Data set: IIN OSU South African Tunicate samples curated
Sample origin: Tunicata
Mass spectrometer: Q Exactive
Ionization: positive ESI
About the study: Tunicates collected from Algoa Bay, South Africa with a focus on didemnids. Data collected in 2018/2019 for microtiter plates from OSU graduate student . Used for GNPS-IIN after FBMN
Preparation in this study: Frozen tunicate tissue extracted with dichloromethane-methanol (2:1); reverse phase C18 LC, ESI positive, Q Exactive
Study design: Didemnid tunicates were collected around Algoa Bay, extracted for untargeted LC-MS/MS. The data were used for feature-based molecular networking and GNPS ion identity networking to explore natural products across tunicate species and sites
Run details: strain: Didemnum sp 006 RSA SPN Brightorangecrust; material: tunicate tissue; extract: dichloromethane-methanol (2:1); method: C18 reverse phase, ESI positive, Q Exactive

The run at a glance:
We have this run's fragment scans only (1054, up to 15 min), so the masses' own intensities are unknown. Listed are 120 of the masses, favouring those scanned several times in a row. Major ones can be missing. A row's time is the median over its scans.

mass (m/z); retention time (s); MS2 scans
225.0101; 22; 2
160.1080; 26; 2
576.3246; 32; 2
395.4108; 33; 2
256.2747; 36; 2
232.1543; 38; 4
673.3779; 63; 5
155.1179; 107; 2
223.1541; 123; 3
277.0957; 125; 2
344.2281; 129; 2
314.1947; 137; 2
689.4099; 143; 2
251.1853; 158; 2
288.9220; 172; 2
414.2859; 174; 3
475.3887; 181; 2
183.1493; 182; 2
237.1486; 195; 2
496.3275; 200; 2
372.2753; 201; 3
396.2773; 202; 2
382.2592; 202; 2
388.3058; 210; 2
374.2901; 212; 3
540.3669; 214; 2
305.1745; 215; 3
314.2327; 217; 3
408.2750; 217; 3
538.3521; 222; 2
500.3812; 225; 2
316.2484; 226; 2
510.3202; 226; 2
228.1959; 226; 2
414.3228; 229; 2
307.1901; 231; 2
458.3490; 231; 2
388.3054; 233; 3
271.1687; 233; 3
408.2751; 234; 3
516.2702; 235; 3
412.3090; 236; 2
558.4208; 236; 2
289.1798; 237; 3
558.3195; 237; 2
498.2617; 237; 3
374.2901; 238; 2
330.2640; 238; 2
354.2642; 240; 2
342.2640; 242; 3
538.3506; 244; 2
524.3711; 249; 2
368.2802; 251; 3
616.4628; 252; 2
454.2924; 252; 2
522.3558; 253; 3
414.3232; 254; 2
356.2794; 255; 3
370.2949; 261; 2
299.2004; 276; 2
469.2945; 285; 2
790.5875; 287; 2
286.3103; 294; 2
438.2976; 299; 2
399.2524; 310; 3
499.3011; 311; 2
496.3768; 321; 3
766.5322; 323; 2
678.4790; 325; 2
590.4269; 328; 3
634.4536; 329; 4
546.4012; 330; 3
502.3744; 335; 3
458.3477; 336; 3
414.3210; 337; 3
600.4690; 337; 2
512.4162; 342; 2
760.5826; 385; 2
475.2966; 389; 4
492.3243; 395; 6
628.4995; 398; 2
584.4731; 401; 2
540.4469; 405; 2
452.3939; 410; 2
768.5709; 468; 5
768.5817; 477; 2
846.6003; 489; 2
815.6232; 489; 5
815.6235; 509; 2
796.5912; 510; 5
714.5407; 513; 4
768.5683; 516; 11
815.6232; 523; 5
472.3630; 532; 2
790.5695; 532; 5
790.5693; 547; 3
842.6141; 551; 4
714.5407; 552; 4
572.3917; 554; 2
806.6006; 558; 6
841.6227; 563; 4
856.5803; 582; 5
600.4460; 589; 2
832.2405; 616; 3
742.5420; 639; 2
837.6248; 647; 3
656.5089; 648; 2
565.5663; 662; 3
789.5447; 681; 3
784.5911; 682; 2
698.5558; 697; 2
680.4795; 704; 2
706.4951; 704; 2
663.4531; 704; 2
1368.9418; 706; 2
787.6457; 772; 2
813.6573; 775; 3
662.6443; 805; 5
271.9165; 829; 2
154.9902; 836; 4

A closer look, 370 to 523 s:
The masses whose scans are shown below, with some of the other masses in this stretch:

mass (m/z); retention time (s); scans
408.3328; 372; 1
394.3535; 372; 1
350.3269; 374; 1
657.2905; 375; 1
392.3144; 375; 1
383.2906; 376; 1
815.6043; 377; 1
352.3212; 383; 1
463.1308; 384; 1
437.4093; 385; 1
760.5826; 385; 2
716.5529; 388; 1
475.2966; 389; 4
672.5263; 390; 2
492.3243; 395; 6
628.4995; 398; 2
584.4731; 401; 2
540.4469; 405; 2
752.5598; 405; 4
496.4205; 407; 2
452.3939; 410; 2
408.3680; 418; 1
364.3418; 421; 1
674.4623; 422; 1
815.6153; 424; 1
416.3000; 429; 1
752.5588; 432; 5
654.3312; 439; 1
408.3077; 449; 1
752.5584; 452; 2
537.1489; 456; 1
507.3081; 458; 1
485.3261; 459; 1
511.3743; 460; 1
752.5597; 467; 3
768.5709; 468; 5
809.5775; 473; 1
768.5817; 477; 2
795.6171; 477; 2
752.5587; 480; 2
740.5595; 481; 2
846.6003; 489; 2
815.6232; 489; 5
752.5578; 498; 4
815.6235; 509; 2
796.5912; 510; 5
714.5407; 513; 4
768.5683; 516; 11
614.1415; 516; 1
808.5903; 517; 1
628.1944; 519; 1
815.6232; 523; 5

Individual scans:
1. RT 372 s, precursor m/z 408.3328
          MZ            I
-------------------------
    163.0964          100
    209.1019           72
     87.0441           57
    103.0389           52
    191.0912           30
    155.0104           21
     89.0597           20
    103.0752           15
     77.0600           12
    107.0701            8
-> Ion C21H46NO6+, likely [M+NH4]+ of C21H42O6; structure open. Estimated probability 0.92.
Peaks:
- 77.0600 C3H9O2+
- 87.0441 C4H7O2+
- 103.0389 C4H7O3+
- 103.0752 C5H11O2+
- 107.0701 C4H11O3+
- 163.0964 C7H15O4+
- 191.0912 C8H15O5+
- 209.1019 C8H17O6+

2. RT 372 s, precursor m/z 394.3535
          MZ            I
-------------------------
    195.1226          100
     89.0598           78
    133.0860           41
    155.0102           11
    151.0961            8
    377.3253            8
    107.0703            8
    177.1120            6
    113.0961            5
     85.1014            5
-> Ion C21H48NO5+, likely [M+NH4]+ of C21H44O5; structure open. Estimated probability 0.97.
Structure candidates for C21H44O5 [M+NH4]+, most likely first:
- 2-[2-[2-(2-tridecoxyethoxy)ethoxy]ethoxy]ethanol, CCCCCCCCCCCCCOCCOCCOCCOCCO (13%)
- 2-[2-[2-(2-tridecan-7-yloxyethoxy)ethoxy]ethoxy]ethanol, CCCCCCC(CCCCCC)OCCOCCOCCOCCO (6%)
- CCCCCCCCCCCC(C)OCCOCCOCCOCCO (in silico) (4%)
- not listed (77%)
Peaks:
- 85.1014 C6H13+
- 107.0703 C4H11O3+
- 113.0961 C7H13O+
- 151.0961 C6H15O4+
- 195.1226 C8H19O5+
- 377.3253 C21H45O5+ (loss of NH3)

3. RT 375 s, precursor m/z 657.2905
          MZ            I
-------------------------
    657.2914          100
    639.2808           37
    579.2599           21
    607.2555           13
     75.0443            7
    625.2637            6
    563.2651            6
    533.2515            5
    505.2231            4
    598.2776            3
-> Ion C36H41N4O8+, likely [M+H]+ of C36H40N4O8; structure open. Estimated probability 0.93. Likely class: Tetrapyrroles and derivatives.
Peaks:
- 75.0443 C3H7O2+
- 533.2515 C32H37O7+
- 579.2599 C34H35N4O5+ (loss of C2H6O3)
- 607.2555 C35H35N4O6+
- 625.2637 C35H37N4O7+ (loss of CH4O)
- 639.2808 C36H39N4O7+ (loss of H2O)
- 657.2914 precursor

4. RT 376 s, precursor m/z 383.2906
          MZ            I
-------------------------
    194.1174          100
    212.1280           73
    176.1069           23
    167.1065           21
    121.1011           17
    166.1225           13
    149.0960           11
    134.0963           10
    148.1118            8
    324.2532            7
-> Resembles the [M+NH4]+ spectrum of a known compound (CC(=O)OCCc1ccc(OCC(O)CNC(C)(C)C)cc1, m/z 327.2278); the precursor differs by +C4H8. 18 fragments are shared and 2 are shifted. Likely C21H35NO4, observed as [M+NH4]+.
Peaks:
- 121.1011 C9H13+
- 134.0963 C9H12N+
- 148.1118 C10H14N+
- 149.0960 C10H13O+
- 166.1225 C10H16NO+
- 167.1065 C10H15O2+
- 176.1069 C11H14NO+
- 194.1174 C11H16NO2+
- 212.1280 C11H18NO3+
- 324.2532 C19H34NO3+ (loss of C2H5NO)

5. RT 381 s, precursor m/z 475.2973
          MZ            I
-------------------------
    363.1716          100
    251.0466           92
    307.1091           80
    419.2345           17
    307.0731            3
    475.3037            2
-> Ion C28H44O4P+, likely [M+H]+ of C28H43O4P; structure open. Estimated probability 0.99. Likely class: Organic phosphoric acids and derivatives.
Structure candidates for C28H43O4P [M+H]+, most likely first:
- bis(2,4-ditert-butylphenyl) hydrogen phosphate, CC(C)(C)c1ccc(OP(=O)(O)Oc2ccc(C(C)(C)C)cc2C(C)(C)C)c(C(C)(C)C)c1 (41%)
- not listed (59%)
Peaks:
- 251.0466 C12H12O4P+
- 307.1091 C16H20O4P+
- 363.1716 C20H28O4P+
- 419.2345 C24H36O4P+ (loss of C4H8)

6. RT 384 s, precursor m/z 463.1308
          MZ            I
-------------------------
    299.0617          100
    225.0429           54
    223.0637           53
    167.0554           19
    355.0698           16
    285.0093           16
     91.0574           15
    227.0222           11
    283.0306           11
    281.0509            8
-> Likely siloxane background ion. Estimated probability 0.92.

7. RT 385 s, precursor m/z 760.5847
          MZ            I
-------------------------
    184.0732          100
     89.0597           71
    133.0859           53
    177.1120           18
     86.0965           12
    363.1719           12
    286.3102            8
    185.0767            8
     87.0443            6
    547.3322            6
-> phosphatidylcholine; PC 34:1; C42H82NO8P; [M+H]+.
Peaks:
- 86.0965 C5H12N+
- 87.0443 C4H7O2+
- 184.0732 C5H15NO4P+
- 286.3102 C18H40NO+
- 363.1719 C20H28O4P+

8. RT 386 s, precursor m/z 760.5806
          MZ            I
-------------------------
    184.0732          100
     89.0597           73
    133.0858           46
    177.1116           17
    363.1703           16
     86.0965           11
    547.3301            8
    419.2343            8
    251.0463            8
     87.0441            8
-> [M+H]+ of PC 34:1, C42H82NO8P (rule-based lipid annotation). Sum composition; the individual chains are not resolved.
Peaks:
- 86.0965 C5H12N+
- 87.0441 C4H7O2+
- 184.0732 C5H15NO4P+
- 251.0463 C12H12O4P+
- 363.1703 C20H28O4P+

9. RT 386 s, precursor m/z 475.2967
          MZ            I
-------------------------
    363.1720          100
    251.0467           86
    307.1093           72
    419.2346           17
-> Ion C28H44O4P+, likely [M+H]+ of C28H43O4P; structure open. Estimated probability 0.99. Likely class: Organic phosphoric acids and derivatives.
Structure candidates for C28H43O4P [M+H]+, most likely first:
- bis(2,4-ditert-butylphenyl) hydrogen phosphate, CC(C)(C)c1ccc(OP(=O)(O)Oc2ccc(C(C)(C)C)cc2C(C)(C)C)c(C(C)(C)C)c1 (41%)
- not listed (59%)
Peaks:
- 251.0467 C12H12O4P+
- 307.1093 C16H20O4P+
- 363.1720 C20H28O4P+
- 419.2346 C24H36O4P+ (loss of C4H8)

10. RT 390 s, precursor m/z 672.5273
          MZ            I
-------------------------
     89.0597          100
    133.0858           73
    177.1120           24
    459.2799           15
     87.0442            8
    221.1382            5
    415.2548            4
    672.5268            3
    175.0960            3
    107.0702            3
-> Ion C34H74NO11+, likely [M+NH4]+ of C34H70O11; structure open. Estimated probability 0.92. Likely class: Organooxygen compounds.
Structure candidates for C34H70O11 [M+NH4]+, most likely first:
- CCCCCCCCCCCCCCOCCOCCOCCOCCOCCOCCOCCOCCOCCOCCO (28%)
- CCCCCCCCCCCCC(C)OCCOCCOCCOCCOCCOCCOCCOCCOCCOCCO (in silico) (5%)
- not listed (67%)
Peaks:
- 87.0442 C4H7O2+
- 89.0597 C4H9O2+
- 133.0858 C6H13O3+
- 177.1120 C8H17O4+
- 221.1382 C10H21O5+
- 459.2799 C20H43O11+
- 672.5268 precursor

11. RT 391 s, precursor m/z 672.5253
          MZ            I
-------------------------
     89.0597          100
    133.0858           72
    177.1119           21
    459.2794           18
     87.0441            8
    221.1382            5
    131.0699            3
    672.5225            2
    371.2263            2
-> Ion C34H74NO11+, likely [M+NH4]+ of C34H70O11; structure open. Estimated probability 0.93. Likely class: Organooxygen compounds.
Structure candidates for C34H70O11 [M+NH4]+, most likely first:
- CCCCCCCCCCCCCCOCCOCCOCCOCCOCCOCCOCCOCCOCCOCCO (28%)
- CCCCCCCCCCCCC(C)OCCOCCOCCOCCOCCOCCOCCOCCOCCOCCO (in silico) (5%)
- not listed (67%)
Peaks:
- 87.0441 C4H7O2+
- 89.0597 C4H9O2+
- 133.0858 C6H13O3+
- 177.1119 C8H17O4+
- 221.1382 C10H21O5+
- 459.2794 C20H43O11+
- 672.5225 precursor

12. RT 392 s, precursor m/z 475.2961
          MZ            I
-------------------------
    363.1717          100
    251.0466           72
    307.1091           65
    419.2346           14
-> Ion C28H44O4P+, likely [M+H]+ of C28H43O4P; structure open. Estimated probability 0.99. Likely class: Organic phosphoric acids and derivatives.
Structure candidates for C28H43O4P [M+H]+, most likely first:
- bis(2,4-ditert-butylphenyl) hydrogen phosphate, CC(C)(C)c1ccc(OP(=O)(O)Oc2ccc(C(C)(C)C)cc2C(C)(C)C)c(C(C)(C)C)c1 (41%)
- not listed (59%)
Peaks:
- 251.0466 C12H12O4P+
- 307.1091 C16H20O4P+
- 363.1717 C20H28O4P+
- 419.2346 C24H36O4P+ (loss of C4H8)

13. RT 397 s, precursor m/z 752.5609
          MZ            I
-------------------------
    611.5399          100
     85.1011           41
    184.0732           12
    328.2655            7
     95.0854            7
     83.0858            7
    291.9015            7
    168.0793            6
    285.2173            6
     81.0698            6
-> Ion formula C43H79NO7P+; adduct and structure open. Estimated probability 0.99. Likely class: Glycerophospholipids.
Peaks:
- 81.0698 C6H9+
- 83.0858 C6H11+
- 85.1011 C6H13+
- 95.0854 C7H11+
- 168.0793 C5H15NO3P+
- 184.0732 C5H15NO4P+
- 611.5399 C41H71O3+

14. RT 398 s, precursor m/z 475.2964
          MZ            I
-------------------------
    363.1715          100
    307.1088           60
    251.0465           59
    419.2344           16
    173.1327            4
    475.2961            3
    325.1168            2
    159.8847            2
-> Ion C28H44O4P+, likely [M+H]+ of C28H43O4P; structure open. Estimated probability 0.99. Likely class: Organic phosphoric acids and derivatives.
Structure candidates for C28H43O4P [M+H]+, most likely first:
- bis(2,4-ditert-butylphenyl) hydrogen phosphate, CC(C)(C)c1ccc(OP(=O)(O)Oc2ccc(C(C)(C)C)cc2C(C)(C)C)c(C(C)(C)C)c1 (41%)
- not listed (59%)
Peaks:
- 251.0465 C12H12O4P+
- 307.1088 C16H20O4P+
- 363.1715 C20H28O4P+
- 419.2344 C24H36O4P+ (loss of C4H8)
- 475.2961 precursor

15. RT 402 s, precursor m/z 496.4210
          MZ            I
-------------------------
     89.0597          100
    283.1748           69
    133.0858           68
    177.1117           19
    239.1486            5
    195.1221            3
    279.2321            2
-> Ion C26H58NO7+, likely [M+NH4]+ of C26H54O7; structure open. Estimated probability 0.92. Likely class: Organooxygen compounds.
Peaks:
- 239.1486 C10H23O6+
- 283.1748 C12H27O7+

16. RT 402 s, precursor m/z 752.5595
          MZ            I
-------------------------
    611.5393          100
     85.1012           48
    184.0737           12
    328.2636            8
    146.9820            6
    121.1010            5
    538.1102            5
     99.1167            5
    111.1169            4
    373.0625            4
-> Ion formula C43H79NO7P+; adduct and structure open. Estimated probability 0.99. Likely class: Glycerophospholipids.
Peaks:
- 85.1012 C6H13+
- 99.1167 C7H15+
- 111.1169 C8H15+
- 121.1010 C9H13+
- 184.0737 C5H15NO4P+
- 328.2636 C22H34NO+
- 611.5393 C41H71O3+

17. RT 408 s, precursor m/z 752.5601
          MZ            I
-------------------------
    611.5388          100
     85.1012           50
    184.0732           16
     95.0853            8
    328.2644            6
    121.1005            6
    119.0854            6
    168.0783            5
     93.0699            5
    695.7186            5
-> Ion formula C43H79NO7P+; adduct and structure open. Estimated probability 0.99. Likely class: Glycerophospholipids.
Peaks:
- 85.1012 C6H13+
- 93.0699 C7H9+
- 95.0853 C7H11+
- 119.0854 C9H11+
- 121.1005 C9H13+
- 168.0783 C5H15NO3P+
- 184.0732 C5H15NO4P+
- 328.2644 C22H34NO+
- 611.5388 C41H71O3+

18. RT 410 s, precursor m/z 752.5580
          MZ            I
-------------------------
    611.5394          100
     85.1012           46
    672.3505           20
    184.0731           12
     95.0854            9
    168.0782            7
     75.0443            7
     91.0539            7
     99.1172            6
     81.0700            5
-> Ion formula C43H79NO7P+; adduct and structure open. Estimated probability 0.99. Likely class: Glycerophospholipids.
Peaks:
- 75.0443 C3H7O2+
- 81.0700 C6H9+
- 85.1012 C6H13+
- 91.0539 C7H7+
- 95.0854 C7H11+
- 99.1172 C7H15+
- 168.0782 C5H15NO3P+
- 184.0731 C5H15NO4P+
- 611.5394 C41H71O3+

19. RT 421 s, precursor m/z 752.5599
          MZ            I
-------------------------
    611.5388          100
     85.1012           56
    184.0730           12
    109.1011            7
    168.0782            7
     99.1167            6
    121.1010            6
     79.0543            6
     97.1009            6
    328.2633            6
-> Ion formula C43H79NO7P+; adduct and structure open. Estimated probability 0.99. Likely class: Glycerophospholipids.
Peaks:
- 79.0543 C6H7+
- 85.1012 C6H13+
- 97.1009 C7H13+
- 99.1167 C7H15+
- 109.1011 C8H13+
- 121.1010 C9H13+
- 168.0782 C5H15NO3P+
- 184.0730 C5H15NO4P+
- 328.2633 C22H34NO+
- 611.5388 C41H71O3+

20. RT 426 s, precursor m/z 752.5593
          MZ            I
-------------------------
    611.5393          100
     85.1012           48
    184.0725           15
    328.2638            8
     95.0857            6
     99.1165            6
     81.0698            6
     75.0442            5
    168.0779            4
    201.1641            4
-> Ion formula C43H79NO7P+; adduct and structure open. Estimated probability 0.99. Likely class: Glycerophospholipids.
Peaks:
- 75.0442 C3H7O2+
- 81.0698 C6H9+
- 85.1012 C6H13+
- 95.0857 C7H11+
- 99.1165 C7H15+
- 168.0779 C5H15NO3P+
- 184.0725 C5H15NO4P+
- 201.1641 C15H21+
- 328.2638 C22H34NO+
- 611.5393 C41H71O3+

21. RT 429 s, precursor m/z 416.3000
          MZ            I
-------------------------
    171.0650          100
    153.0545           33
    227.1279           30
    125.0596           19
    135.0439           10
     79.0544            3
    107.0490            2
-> Ion formula C22H42NO6+; adduct and structure open. Estimated probability 0.94. Likely class: Carboxylic acids and derivatives.
Peaks:
- 125.0596 C7H9O2+
- 135.0439 C8H7O2+
- 153.0545 C8H9O3+
- 171.0650 C8H11O4+
- 227.1279 C12H19O4+

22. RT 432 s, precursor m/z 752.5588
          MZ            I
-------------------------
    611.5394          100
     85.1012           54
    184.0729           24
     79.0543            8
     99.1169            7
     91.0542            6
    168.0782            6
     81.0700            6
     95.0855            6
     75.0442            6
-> Ion formula C43H79NO7P+; adduct and structure open. Estimated probability 0.99. Likely class: Glycerophospholipids.
Peaks:
- 75.0442 C3H7O2+
- 79.0543 C6H7+
- 81.0700 C6H9+
- 85.1012 C6H13+
- 91.0542 C7H7+
- 95.0855 C7H11+
- 99.1169 C7H15+
- 168.0782 C5H15NO3P+
- 184.0729 C5H15NO4P+
- 611.5394 C41H71O3+

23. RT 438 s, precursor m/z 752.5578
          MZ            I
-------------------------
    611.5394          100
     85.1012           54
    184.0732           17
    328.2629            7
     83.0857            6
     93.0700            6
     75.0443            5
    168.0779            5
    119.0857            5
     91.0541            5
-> Ion formula C43H79NO7P+; adduct and structure open. Estimated probability 0.99.
Peaks:
- 75.0443 C3H7O2+
- 83.0857 C6H11+
- 85.1012 C6H13+
- 91.0541 C7H7+
- 93.0700 C7H9+
- 119.0857 C9H11+
- 168.0779 C5H15NO3P+
- 184.0732 C5H15NO4P+
- 328.2629 C22H34NO+
- 611.5394 C41H71O3+

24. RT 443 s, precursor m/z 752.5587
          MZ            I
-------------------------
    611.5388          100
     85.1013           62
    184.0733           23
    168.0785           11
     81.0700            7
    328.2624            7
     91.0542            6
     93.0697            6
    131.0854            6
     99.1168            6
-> Ion formula C43H79NO7P+; adduct and structure open. Estimated probability 0.99. Likely class: Glycerophospholipids.
Peaks:
- 81.0700 C6H9+
- 85.1013 C6H13+
- 91.0542 C7H7+
- 93.0697 C7H9+
- 99.1168 C7H15+
- 131.0854 C10H11+
- 168.0785 C5H15NO3P+
- 184.0733 C5H15NO4P+
- 328.2624 C22H34NO+
- 611.5388 C41H71O3+

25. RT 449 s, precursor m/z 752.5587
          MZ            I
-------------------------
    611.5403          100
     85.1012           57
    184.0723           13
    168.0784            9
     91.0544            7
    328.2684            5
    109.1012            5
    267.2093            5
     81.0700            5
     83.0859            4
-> Ion formula C43H79NO7P+; adduct and structure open. Estimated probability 0.99. Likely class: Glycerophospholipids.
Peaks:
- 81.0700 C6H9+
- 83.0859 C6H11+
- 85.1012 C6H13+
- 91.0544 C7H7+
- 109.1012 C8H13+
- 168.0784 C5H15NO3P+
- 184.0723 C5H15NO4P+
- 611.5403 C41H71O3+

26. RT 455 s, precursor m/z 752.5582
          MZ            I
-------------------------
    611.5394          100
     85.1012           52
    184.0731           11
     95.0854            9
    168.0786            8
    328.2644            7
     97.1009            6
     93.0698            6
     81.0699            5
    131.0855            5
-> Ion formula C43H79NO7P+; adduct and structure open. Estimated probability 0.99.
Peaks:
- 81.0699 C6H9+
- 85.1012 C6H13+
- 93.0698 C7H9+
- 95.0854 C7H11+
- 97.1009 C7H13+
- 131.0855 C10H11+
- 168.0786 C5H15NO3P+
- 184.0731 C5H15NO4P+
- 328.2644 C22H34NO+
- 611.5394 C41H71O3+

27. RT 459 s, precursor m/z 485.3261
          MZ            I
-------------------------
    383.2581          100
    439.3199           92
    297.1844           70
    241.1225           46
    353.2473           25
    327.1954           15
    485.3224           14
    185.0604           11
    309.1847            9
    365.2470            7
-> Ion C30H45O5+, likely [M+H]+ of C30H44O5; structure open. Estimated probability 0.96.
Peaks:
- 185.0604 C12H9O2+
- 241.1225 C16H17O2+
- 297.1844 C20H25O2+
- 309.1847 C21H25O2+
- 327.1954 C21H27O3+
- 353.2473 C24H33O2+
- 365.2470 C25H33O2+
- 383.2581 C25H35O3+
- 439.3199 C29H43O3+ (loss of CH2O2)
- 485.3224 precursor

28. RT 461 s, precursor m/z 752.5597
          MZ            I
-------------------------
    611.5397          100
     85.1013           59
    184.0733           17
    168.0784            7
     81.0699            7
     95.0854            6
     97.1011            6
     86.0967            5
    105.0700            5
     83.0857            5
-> Ion formula C43H79NO7P+; adduct and structure open. Estimated probability 0.99. Likely class: Glycerophospholipids.
Peaks:
- 81.0699 C6H9+
- 83.0857 C6H11+
- 85.1013 C6H13+
- 86.0967 C5H12N+
- 95.0854 C7H11+
- 97.1011 C7H13+
- 105.0700 C8H9+
- 168.0784 C5H15NO3P+
- 184.0733 C5H15NO4P+
- 611.5397 C41H71O3+

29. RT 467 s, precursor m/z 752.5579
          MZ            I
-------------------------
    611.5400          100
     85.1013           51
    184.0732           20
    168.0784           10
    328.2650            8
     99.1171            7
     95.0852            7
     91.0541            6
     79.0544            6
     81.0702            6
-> Ion formula C43H79NO7P+; adduct and structure open. Estimated probability 0.99.
Peaks:
- 79.0544 C6H7+
- 81.0702 C6H9+
- 85.1013 C6H13+
- 91.0541 C7H7+
- 95.0852 C7H11+
- 99.1171 C7H15+
- 168.0784 C5H15NO3P+
- 184.0732 C5H15NO4P+
- 328.2650 C22H34NO+
- 611.5400 C41H71O3+

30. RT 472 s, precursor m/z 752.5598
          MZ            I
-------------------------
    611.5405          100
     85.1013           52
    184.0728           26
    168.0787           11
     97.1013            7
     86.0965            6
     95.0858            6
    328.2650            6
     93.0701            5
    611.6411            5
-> Ion formula C43H79NO7P+; adduct and structure open. Estimated probability 0.99. Likely class: Glycerophospholipids.
Peaks:
- 85.1013 C6H13+
- 86.0965 C5H12N+
- 93.0701 C7H9+
- 95.0858 C7H11+
- 97.1013 C7H13+
- 168.0787 C5H15NO3P+
- 184.0728 C5H15NO4P+
- 328.2650 C22H34NO+
- 611.5405 C41H71O3+

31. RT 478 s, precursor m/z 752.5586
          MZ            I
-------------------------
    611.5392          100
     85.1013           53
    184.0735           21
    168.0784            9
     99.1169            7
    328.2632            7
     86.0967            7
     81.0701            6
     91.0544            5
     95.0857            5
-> Ion formula C43H79NO7P+; adduct and structure open. Estimated probability 0.99. Likely class: Glycerophospholipids.
Peaks:
- 81.0701 C6H9+
- 85.1013 C6H13+
- 86.0967 C5H12N+
- 91.0544 C7H7+
- 95.0857 C7H11+
- 99.1169 C7H15+
- 168.0784 C5H15NO3P+
- 184.0735 C5H15NO4P+
- 328.2632 C22H34NO+
- 611.5392 C41H71O3+

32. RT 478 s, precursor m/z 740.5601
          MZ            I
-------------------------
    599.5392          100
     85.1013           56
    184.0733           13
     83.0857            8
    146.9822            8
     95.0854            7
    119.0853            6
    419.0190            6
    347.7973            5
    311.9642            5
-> Ion formula C42H79NO7P+; adduct and structure open. Estimated probability 0.94. Likely class: Glycerophospholipids.
Peaks:
- 83.0857 C6H11+
- 85.1013 C6H13+
- 95.0854 C7H11+
- 119.0853 C9H11+
- 184.0733 C5H15NO4P+
- 599.5392 C40H71O3+

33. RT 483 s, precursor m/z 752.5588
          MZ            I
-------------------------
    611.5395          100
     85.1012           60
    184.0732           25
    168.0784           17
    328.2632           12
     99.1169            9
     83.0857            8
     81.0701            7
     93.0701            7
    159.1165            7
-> Ion formula C43H79NO7P+; adduct and structure open. Estimated probability 0.99. Likely class: Glycerophospholipids.
Peaks:
- 81.0701 C6H9+
- 83.0857 C6H11+
- 85.1012 C6H13+
- 93.0701 C7H9+
- 99.1169 C7H15+
- 159.1165 C12H15+
- 168.0784 C5H15NO3P+
- 184.0732 C5H15NO4P+
- 328.2632 C22H34NO+
- 611.5395 C41H71O3+

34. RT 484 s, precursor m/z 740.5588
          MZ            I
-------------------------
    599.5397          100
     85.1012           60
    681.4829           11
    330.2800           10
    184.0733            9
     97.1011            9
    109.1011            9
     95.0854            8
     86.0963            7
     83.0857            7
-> Ion formula C42H79NO7P+; adduct and structure open. Estimated probability 0.94.
Peaks:
- 83.0857 C6H11+
- 85.1012 C6H13+
- 86.0963 C5H12N+
- 95.0854 C7H11+
- 97.1011 C7H13+
- 109.1011 C8H13+
- 184.0733 C5H15NO4P+
- 330.2800 C22H36NO+
- 599.5397 C40H71O3+
- 681.4829 C39H70O7P+ (loss of C3H9N)

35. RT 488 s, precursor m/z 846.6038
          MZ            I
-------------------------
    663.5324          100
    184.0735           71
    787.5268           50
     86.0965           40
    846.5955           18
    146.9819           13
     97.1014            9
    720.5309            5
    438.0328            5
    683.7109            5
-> Ion formula probably C47H86NNaO8P+.
Peaks:
- 86.0965 C5H12N+
- 97.1014 C7H13+
- 146.9819 C2H5NaO4P+
- 787.5268 C44H77NaO8P+ (loss of C3H9N)
- 846.5955 precursor

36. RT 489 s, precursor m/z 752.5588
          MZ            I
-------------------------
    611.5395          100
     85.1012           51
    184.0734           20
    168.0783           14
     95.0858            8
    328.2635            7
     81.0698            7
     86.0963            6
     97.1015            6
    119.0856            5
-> Ion formula C43H79NO7P+; adduct and structure open. Estimated probability 0.99.
Peaks:
- 81.0698 C6H9+
- 85.1012 C6H13+
- 86.0963 C5H12N+
- 95.0858 C7H11+
- 97.1015 C7H13+
- 119.0856 C9H11+
- 168.0783 C5H15NO3P+
- 184.0734 C5H15NO4P+
- 328.2635 C22H34NO+
- 611.5395 C41H71O3+

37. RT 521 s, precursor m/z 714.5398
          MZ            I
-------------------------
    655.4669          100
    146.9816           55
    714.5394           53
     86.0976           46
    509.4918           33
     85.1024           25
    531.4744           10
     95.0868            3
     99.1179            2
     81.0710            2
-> [M+Na]+ of LPC 30:0, C38H78NO7P. Estimated probability 0.96.
Peaks:
- 146.9816 C2H5NaO4P+
- 509.4918 C33H65O3+
- 655.4669 C35H69NaO7P+ (loss of C3H9N)
- 714.5394 precursor

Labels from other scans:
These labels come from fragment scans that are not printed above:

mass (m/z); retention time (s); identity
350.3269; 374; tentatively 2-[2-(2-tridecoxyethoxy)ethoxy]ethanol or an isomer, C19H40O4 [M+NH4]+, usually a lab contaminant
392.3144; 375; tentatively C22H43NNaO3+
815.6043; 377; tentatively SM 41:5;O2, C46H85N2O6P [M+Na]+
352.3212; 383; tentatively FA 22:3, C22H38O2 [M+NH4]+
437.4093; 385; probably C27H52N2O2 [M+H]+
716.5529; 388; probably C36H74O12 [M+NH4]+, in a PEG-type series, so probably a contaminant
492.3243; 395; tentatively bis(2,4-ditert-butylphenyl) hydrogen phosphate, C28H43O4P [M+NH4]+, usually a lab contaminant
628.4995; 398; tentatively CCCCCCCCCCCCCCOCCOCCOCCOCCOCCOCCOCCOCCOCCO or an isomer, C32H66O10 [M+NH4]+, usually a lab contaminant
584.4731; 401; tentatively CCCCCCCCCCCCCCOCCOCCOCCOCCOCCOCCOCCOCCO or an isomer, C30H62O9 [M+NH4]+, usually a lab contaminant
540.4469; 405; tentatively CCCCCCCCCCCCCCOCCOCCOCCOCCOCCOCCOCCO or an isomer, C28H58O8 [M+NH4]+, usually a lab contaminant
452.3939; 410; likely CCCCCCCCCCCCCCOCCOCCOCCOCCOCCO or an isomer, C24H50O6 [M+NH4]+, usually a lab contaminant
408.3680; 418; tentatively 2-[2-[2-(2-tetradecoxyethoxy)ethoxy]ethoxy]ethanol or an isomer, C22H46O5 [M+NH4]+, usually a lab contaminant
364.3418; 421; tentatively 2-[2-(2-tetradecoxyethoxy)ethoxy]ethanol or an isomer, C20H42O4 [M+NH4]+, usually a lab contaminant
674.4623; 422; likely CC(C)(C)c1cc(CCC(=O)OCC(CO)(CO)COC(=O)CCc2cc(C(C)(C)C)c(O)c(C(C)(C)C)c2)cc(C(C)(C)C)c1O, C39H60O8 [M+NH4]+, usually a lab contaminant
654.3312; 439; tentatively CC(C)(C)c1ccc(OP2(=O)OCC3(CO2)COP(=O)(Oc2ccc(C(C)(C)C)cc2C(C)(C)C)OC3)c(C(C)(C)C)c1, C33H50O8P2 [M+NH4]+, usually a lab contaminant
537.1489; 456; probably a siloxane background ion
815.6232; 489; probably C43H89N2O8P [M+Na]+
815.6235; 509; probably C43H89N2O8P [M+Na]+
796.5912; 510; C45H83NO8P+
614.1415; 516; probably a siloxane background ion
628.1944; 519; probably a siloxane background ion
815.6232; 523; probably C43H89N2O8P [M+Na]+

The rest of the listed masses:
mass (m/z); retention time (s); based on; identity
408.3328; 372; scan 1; probably C21H42O6 [M+NH4]+
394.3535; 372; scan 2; probably C21H44O5 [M+NH4]+, in a PEG-type series, so probably a contaminant
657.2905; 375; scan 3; probably C36H40N4O8 [M+H]+
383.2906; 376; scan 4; probably C21H35NO4 [M+NH4]+
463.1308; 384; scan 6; probably a siloxane background ion
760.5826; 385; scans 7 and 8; PC 34:1, C42H82NO8P [M+H]+
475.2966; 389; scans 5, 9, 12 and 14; probably C28H43O4P [M+H]+
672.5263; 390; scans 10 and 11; probably C34H70O11 [M+NH4]+, in a PEG-type series, so probably a contaminant
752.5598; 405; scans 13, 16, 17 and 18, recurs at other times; C43H79NO7P+ (perhaps background, or a peak's tail)
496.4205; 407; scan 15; probably C26H54O7 [M+NH4]+, in a PEG-type series, so probably a contaminant
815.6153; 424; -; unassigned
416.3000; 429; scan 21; C22H42NO6+
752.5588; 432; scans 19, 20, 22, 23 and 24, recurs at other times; C43H79NO7P+ (perhaps background, or a peak's tail)
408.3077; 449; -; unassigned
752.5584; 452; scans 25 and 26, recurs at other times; C43H79NO7P+ (perhaps background, or a peak's tail)
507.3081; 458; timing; probably [M+Na]+ of the molecule that gives 485.3261 (C30H44O5)
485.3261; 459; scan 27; probably C30H44O5 [M+H]+
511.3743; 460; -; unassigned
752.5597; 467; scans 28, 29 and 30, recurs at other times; C43H79NO7P+ (perhaps background, or a peak's tail)
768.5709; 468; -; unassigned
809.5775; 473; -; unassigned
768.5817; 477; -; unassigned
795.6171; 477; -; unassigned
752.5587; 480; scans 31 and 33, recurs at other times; C43H79NO7P+ (perhaps background, or a peak's tail)
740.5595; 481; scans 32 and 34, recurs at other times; C42H79NO7P+ (perhaps background, or a peak's tail)
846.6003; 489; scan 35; tentatively C47H86NNaO8P+
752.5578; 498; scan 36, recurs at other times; C43H79NO7P+ (perhaps background, or a peak's tail)
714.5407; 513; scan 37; LPC 30:0, C38H78NO7P [M+Na]+
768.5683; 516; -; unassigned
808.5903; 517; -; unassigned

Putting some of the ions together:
- At 459 s, 2 masses probably come from one molecule, C30H44O5: 485.3261 [M+H]+ and 507.3081 [M+Na]+.